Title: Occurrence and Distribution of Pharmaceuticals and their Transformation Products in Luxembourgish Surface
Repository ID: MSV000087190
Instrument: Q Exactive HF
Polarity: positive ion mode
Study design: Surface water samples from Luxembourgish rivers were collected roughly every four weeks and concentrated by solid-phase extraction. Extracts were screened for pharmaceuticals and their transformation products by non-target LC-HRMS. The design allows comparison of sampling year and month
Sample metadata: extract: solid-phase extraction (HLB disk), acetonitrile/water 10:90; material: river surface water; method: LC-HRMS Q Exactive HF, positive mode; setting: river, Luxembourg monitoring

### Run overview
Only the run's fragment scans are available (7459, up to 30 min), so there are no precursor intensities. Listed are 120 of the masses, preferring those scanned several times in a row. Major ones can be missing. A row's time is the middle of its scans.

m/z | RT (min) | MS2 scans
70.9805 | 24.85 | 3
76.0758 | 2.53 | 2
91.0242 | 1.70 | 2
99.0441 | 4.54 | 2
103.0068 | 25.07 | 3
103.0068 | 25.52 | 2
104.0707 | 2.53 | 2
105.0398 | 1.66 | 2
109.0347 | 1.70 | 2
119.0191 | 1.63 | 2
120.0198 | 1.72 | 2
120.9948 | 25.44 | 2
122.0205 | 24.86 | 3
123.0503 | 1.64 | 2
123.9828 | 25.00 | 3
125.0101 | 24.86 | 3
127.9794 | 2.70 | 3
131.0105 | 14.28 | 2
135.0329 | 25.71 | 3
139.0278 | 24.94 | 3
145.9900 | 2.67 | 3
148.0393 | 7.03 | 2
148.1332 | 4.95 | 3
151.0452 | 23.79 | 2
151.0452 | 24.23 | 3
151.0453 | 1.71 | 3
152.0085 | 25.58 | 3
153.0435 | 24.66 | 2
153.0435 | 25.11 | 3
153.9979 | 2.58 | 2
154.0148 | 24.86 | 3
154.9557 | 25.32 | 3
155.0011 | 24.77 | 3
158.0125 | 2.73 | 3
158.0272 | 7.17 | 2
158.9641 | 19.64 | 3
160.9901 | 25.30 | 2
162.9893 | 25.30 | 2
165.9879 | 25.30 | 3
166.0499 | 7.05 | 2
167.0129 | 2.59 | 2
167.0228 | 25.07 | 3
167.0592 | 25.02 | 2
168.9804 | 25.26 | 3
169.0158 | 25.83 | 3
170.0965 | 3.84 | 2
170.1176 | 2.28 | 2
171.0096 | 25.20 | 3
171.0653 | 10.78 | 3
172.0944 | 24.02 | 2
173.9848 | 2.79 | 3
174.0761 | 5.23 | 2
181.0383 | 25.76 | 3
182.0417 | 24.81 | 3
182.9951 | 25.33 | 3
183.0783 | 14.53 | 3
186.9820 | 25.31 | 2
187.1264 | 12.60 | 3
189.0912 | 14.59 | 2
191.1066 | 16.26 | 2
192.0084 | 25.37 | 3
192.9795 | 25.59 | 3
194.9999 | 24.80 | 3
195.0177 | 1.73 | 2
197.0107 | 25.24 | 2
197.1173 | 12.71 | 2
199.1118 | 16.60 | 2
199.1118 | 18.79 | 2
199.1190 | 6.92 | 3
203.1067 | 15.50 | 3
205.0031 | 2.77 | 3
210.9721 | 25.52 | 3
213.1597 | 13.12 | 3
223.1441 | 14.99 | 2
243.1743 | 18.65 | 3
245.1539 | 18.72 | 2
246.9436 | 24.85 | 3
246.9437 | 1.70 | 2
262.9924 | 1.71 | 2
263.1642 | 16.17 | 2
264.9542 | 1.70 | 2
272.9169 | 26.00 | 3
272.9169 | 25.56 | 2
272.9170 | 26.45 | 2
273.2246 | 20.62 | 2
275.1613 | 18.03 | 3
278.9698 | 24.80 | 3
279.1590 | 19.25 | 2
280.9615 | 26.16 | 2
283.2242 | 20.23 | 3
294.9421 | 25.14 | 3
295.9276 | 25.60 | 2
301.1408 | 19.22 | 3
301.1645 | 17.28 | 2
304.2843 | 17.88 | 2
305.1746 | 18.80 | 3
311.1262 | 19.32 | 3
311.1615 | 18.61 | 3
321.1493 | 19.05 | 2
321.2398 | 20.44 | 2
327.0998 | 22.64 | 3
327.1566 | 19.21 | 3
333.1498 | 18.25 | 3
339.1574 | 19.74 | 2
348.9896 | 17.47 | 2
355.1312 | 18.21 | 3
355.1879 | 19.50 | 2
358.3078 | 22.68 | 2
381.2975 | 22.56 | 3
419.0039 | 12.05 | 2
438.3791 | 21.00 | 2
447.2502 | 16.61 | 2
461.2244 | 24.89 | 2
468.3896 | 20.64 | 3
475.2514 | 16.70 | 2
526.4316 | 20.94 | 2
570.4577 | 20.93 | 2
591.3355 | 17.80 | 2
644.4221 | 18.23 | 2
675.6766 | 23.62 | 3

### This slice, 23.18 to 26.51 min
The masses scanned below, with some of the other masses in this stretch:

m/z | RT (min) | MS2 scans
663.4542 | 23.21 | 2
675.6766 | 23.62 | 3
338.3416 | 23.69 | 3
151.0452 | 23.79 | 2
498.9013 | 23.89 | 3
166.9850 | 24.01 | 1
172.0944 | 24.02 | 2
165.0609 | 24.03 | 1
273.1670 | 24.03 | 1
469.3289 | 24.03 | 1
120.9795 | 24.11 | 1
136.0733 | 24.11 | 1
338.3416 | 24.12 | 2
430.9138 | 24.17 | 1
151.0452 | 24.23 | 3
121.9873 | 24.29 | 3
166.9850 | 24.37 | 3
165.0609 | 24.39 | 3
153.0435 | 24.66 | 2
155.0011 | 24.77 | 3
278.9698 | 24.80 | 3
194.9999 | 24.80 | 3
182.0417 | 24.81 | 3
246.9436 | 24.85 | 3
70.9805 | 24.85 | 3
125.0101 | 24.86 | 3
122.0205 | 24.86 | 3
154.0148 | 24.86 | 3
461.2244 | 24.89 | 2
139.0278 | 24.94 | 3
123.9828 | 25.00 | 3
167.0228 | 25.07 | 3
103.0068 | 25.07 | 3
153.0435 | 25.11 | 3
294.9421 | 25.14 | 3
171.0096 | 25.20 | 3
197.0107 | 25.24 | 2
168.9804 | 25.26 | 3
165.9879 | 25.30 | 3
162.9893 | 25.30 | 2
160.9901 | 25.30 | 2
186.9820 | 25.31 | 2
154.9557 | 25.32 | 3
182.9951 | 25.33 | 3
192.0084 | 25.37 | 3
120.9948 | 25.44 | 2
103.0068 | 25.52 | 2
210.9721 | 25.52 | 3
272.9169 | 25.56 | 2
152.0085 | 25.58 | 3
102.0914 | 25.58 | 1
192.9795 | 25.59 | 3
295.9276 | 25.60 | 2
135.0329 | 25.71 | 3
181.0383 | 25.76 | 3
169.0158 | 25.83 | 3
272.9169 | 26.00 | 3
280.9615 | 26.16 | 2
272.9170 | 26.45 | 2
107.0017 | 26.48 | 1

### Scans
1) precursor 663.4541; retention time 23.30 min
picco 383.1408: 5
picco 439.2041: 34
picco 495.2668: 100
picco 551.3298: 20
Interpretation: Putatively Tris(2,4-di-tert-butylphenyl)phosphate (C42H63O4P, [M+H]+): CC(C)(C)c1ccc(OP(=O)(Oc2ccc(C(C)(C)C)cc2C(C)(C)C)Oc2ccc(C(C)(C)C)cc2C(C)(C)C)c(C(C)(C)C)c1. Class: Organic acids and derivatives / Organic phosphoric acids and derivatives.
Fragment ions: 383.1408 = C22H24O4P+ | 439.2041 = C26H32O4P+ | 495.2668 = C30H40O4P+ | 551.3298 = C34H48O4P+

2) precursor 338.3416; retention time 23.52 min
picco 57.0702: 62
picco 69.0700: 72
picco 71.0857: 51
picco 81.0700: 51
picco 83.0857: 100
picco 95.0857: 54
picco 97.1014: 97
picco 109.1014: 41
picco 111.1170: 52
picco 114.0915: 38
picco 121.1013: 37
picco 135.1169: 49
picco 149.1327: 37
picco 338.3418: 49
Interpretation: Ion formula C22H44NO+; adduct and structure open. Estimated probability 1.00. Likely class: Fatty Acyls. Possibly formed in the source.
Fragment ions: 57.0702 = C4H9+ | 69.0700 = C5H9+ | 71.0857 = C5H11+ | 81.0700 = C6H9+ | 83.0857 = C6H11+ | 95.0857 = C7H11+ | 97.1014 = C7H13+ | 109.1014 = C8H13+ | 111.1170 = C8H15+ | 114.0915 = C6H12NO+ | 121.1013 = C9H13+ | 135.1169 = C10H15+ | 149.1327 = C11H17+ | 338.3418 = precursor

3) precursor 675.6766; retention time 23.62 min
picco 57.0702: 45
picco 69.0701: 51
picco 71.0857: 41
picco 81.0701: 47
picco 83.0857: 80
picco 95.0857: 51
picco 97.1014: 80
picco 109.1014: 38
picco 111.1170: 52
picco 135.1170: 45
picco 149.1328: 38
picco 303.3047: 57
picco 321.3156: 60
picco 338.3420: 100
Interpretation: Ion formula C44H87N2O2+; adduct and structure open. Estimated probability 0.99. Likely class: Fatty Acyls.
Fragment ions: 57.0702 = C4H9+ | 69.0701 = C5H9+ | 71.0857 = C5H11+ | 81.0701 = C6H9+ | 83.0857 = C6H11+ | 95.0857 = C7H11+ | 97.1014 = C7H13+ | 109.1014 = C8H13+ | 111.1170 = C8H15+ | 135.1170 = C10H15+ | 149.1328 = C11H17+ | 303.3047 = C22H39+ | 321.3156 = C22H41O+ | 338.3420 = C22H44NO+

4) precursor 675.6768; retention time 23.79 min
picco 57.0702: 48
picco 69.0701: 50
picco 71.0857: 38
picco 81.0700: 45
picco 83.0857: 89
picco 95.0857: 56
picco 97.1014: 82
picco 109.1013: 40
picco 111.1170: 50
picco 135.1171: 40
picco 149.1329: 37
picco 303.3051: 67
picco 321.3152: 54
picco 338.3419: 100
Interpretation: Ion formula C44H87N2O2+; adduct and structure open. Estimated probability 0.99. Likely class: Fatty Acyls.
Fragment ions: 57.0702 = C4H9+ | 69.0701 = C5H9+ | 71.0857 = C5H11+ | 81.0700 = C6H9+ | 83.0857 = C6H11+ | 95.0857 = C7H11+ | 97.1014 = C7H13+ | 109.1013 = C8H13+ | 111.1170 = C8H15+ | 135.1171 = C10H15+ | 149.1329 = C11H17+ | 303.3051 = C22H39+ | 321.3152 = C22H41O+ | 338.3419 = C22H44NO+

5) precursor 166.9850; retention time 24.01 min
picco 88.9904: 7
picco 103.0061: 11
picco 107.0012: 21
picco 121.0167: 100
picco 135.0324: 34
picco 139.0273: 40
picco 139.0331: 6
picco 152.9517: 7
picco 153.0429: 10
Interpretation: Likely inorganic or metal-containing ion. A better scan would help confirm this. Estimated probability 0.76.

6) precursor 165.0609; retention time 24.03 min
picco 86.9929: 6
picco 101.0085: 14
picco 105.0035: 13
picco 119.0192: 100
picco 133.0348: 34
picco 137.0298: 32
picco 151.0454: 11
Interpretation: Probably not a sample metabolite as such: magnesium adduct ion, MgC4H13O5+. Estimated probability 0.94.

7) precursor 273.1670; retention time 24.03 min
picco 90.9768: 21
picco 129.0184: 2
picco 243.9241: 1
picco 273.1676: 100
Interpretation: Likely inorganic or metal-containing ion. A better scan would help confirm this. Estimated probability 0.73.

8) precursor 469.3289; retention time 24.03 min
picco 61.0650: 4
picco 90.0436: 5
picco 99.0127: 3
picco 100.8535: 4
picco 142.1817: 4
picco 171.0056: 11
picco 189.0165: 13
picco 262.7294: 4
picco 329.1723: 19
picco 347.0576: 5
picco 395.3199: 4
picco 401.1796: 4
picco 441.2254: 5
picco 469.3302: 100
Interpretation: Ion C28H46NaO4+, likely [M+Na]+ of C28H46O4; structure open. Estimated probability 0.86. Likely class: Benzene and substituted derivatives.
Fragment ions: 61.0650 = C3H9O+ | 189.0165 = C8H6NaO4+ | 329.1723 = C18H26NaO4+ | 469.3302 = precursor
Chance of each structure for C28H46O4 [M+Na]+: Didecyl phthalate, CCCCCCCCCCOC(=O)c1ccccc1C(=O)OCCCCCCCCCC 0.11 | bis(5-methyl-2-propan-2-ylhexyl) benzene-1,2-dicarboxylate, CC(C)CCC(COC(=O)c1ccccc1C(=O)OCC(CCC(C)C)C(C)C)C(C)C 0.08 | bis(3,7-dimethyloctyl) benzene-1,2-dicarboxylate, CC(C)CCCC(C)CCOC(=O)c1ccccc1C(=O)OCCC(C)CCCC(C)C 0.05 | bis(2-propylheptyl) benzene-1,2-dicarboxylate, CCCCCC(CCC)COC(=O)c1ccccc1C(=O)OCC(CCC)CCCCC 0.05 | other 0.71

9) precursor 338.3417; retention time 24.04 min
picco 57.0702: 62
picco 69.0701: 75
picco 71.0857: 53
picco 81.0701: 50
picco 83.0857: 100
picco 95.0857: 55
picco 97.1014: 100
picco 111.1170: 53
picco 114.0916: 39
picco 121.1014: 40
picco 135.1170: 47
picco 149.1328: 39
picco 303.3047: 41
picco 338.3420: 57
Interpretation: Ion C22H44NO+, likely [M+H]+ of C22H43NO; structure open. Estimated probability 0.95. Likely class: Fatty Acyls.
Fragment ions: 57.0702 = C4H9+ | 69.0701 = C5H9+ | 71.0857 = C5H11+ | 81.0701 = C6H9+ | 83.0857 = C6H11+ | 95.0857 = C7H11+ | 97.1014 = C7H13+ | 111.1170 = C8H15+ | 114.0916 = C6H12NO+ | 121.1014 = C9H13+ | 135.1170 = C10H15+ | 149.1328 = C11H17+ | 303.3047 = C22H39+ (loss of H2O + NH3) | 338.3420 = precursor

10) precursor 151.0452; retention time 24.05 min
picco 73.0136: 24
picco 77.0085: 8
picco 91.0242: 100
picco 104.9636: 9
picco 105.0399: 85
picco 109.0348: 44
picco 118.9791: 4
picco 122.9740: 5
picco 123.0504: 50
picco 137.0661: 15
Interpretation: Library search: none. No formula scored well. Losses from the precursor: CO to 123.0504, C2H2O to 109.0348, CH2O2 to 105.0399, C2H4O2 to 91.0242.

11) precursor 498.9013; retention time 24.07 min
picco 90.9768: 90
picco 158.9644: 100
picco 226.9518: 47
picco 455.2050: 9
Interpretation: Likely salt cluster ion. Estimated probability 0.96.

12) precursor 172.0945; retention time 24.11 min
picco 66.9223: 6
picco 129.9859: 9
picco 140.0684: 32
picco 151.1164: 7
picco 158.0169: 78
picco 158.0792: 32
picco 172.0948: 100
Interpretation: Probably not a sample metabolite as such: magnesium adduct ion, MgC7H16O3+. Estimated probability 0.76.

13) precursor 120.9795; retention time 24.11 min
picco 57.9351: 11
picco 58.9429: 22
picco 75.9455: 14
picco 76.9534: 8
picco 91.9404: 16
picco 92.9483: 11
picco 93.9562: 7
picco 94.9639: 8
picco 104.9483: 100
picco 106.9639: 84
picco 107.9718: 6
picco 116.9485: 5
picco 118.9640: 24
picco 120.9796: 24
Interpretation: Likely inorganic or metal-containing ion. Estimated probability 0.80.

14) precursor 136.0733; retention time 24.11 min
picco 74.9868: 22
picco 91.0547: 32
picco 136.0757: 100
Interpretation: Best ion formula, uncertain: C6H11NNaO+. A better scan would help confirm this.

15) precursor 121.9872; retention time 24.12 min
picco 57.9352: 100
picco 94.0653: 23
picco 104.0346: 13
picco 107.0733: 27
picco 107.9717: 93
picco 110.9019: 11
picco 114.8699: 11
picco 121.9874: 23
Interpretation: Likely inorganic or metal-containing ion. Estimated probability 0.80.

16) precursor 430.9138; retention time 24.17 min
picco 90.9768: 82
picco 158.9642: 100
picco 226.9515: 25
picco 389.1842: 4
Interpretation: Likely salt cluster ion. Estimated probability 0.84.

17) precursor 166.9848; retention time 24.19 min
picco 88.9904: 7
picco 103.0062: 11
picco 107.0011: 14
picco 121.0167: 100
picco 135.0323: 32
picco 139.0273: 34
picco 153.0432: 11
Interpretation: Likely inorganic or metal-containing ion. A better scan would help confirm this. Estimated probability 0.78.

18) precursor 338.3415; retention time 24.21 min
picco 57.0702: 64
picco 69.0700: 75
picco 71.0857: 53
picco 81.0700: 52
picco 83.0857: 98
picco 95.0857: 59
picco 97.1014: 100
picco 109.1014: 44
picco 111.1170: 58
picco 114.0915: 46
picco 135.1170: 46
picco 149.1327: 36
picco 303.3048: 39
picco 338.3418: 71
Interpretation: Ion C22H44NO+, likely [M+H]+ of C22H43NO; structure open. Estimated probability 0.95. Likely class: Fatty Acyls.
Fragment ions: 57.0702 = C4H9+ | 69.0700 = C5H9+ | 71.0857 = C5H11+ | 81.0700 = C6H9+ | 83.0857 = C6H11+ | 95.0857 = C7H11+ | 97.1014 = C7H13+ | 109.1014 = C8H13+ | 111.1170 = C8H15+ | 114.0915 = C6H12NO+ | 135.1170 = C10H15+ | 149.1327 = C11H17+ | 303.3048 = C22H39+ (loss of H2O + NH3) | 338.3418 = precursor

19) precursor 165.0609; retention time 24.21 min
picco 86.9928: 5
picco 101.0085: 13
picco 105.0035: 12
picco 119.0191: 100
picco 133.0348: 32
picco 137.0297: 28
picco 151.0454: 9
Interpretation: Probably not a sample metabolite as such: magnesium adduct ion, MgC4H13O5+. Estimated probability 0.94.

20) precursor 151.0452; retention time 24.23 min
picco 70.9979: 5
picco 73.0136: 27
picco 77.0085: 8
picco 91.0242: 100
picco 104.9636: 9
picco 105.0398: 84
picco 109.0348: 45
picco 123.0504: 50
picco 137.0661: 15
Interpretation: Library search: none. No formula scored well. Losses from the precursor: CO to 123.0504, C2H2O to 109.0348, CH2O2 to 105.0398, C2H4O2 to 91.0242.

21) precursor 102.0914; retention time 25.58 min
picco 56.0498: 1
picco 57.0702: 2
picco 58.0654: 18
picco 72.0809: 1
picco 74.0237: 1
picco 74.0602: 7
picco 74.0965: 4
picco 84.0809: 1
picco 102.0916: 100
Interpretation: Ion formula C5H12NO+; adduct and structure open. Estimated probability 1.00.
Fragment ions: 56.0498 = C3H6N+ (loss of C2H6O) | 57.0702 = C4H9+ (loss of CH3NO) | 58.0654 = C3H8N+ (loss of C2H4O) | 72.0809 = C4H10N+ (loss of CH2O) | 74.0602 = C3H8NO+ (loss of C2H4) | 74.0965 = C4H12N+ (loss of CO) | 84.0809 = C5H10N+ (loss of H2O) | 102.0916 = precursor

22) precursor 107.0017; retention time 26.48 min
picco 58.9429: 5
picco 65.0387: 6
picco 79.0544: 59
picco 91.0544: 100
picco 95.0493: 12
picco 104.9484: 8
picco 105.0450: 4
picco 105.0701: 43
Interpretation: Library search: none. No formula scored well.

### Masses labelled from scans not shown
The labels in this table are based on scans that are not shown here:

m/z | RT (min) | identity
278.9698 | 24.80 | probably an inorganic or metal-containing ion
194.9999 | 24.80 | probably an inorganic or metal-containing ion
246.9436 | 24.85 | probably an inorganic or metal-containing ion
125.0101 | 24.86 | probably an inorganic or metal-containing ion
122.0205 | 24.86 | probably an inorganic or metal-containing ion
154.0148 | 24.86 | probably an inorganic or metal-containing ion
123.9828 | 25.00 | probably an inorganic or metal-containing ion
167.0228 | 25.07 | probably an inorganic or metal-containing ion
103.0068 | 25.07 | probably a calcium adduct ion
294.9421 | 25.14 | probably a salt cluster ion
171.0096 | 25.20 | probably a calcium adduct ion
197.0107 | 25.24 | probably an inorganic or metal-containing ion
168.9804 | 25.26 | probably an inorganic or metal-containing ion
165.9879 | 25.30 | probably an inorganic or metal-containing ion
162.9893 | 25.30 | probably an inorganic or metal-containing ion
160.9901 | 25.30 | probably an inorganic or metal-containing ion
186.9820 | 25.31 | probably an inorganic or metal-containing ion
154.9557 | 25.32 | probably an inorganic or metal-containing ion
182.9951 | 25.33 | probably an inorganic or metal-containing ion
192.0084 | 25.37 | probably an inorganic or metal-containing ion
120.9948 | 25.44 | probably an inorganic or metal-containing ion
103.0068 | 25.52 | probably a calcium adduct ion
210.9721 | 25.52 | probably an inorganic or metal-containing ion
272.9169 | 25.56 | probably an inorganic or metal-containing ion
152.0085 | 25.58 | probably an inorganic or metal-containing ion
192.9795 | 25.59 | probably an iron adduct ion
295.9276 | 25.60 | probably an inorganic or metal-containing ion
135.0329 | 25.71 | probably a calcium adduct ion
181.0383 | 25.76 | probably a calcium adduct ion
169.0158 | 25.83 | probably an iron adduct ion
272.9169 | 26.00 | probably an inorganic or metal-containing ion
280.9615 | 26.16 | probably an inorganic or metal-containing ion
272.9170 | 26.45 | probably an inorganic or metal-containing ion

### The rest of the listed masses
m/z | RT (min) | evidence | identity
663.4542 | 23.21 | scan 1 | putatively Tris(2,4-di-tert-butylphenyl)phosphate, C42H63O4P [M+H]+, usually a lab contaminant
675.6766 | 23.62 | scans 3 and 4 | C44H87N2O2+
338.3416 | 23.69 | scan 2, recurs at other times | C22H44NO+ (perhaps background, or a peak's tail)
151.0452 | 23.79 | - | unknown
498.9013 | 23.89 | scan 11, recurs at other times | probably a salt cluster ion (perhaps background, or a peak's tail)
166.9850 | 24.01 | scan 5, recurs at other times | probably an inorganic or metal-containing ion (perhaps background, or a peak's tail)
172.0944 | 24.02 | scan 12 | probably a magnesium adduct ion
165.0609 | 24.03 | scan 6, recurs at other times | probably a magnesium adduct ion (perhaps background, or a peak's tail)
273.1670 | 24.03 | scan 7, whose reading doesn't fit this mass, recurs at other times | unknown (perhaps background, or a peak's tail)
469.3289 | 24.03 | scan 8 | probably C28H46O4 [M+Na]+
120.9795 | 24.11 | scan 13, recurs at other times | probably an inorganic or metal-containing ion (perhaps background, or a peak's tail)
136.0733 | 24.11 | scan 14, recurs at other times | tentatively C6H11NNaO+ (perhaps background, or a peak's tail)
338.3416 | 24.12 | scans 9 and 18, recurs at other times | probably C22H43NO [M+H]+ (perhaps background, or a peak's tail)
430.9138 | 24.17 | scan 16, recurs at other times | probably a salt cluster ion (perhaps background, or a peak's tail)
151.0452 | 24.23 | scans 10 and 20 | unknown
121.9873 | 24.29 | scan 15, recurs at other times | probably an inorganic or metal-containing ion (perhaps background, or a peak's tail)
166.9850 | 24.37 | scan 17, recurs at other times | probably an inorganic or metal-containing ion (perhaps background, or a peak's tail)
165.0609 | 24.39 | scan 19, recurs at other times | probably a magnesium adduct ion (perhaps background, or a peak's tail)
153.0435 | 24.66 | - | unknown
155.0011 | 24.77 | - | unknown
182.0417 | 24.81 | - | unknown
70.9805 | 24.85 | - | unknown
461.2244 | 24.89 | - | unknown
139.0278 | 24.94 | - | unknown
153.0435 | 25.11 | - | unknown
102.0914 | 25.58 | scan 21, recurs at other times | C5H12NO+ (perhaps background, or a peak's tail)
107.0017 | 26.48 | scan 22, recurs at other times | unknown (perhaps background, or a peak's tail)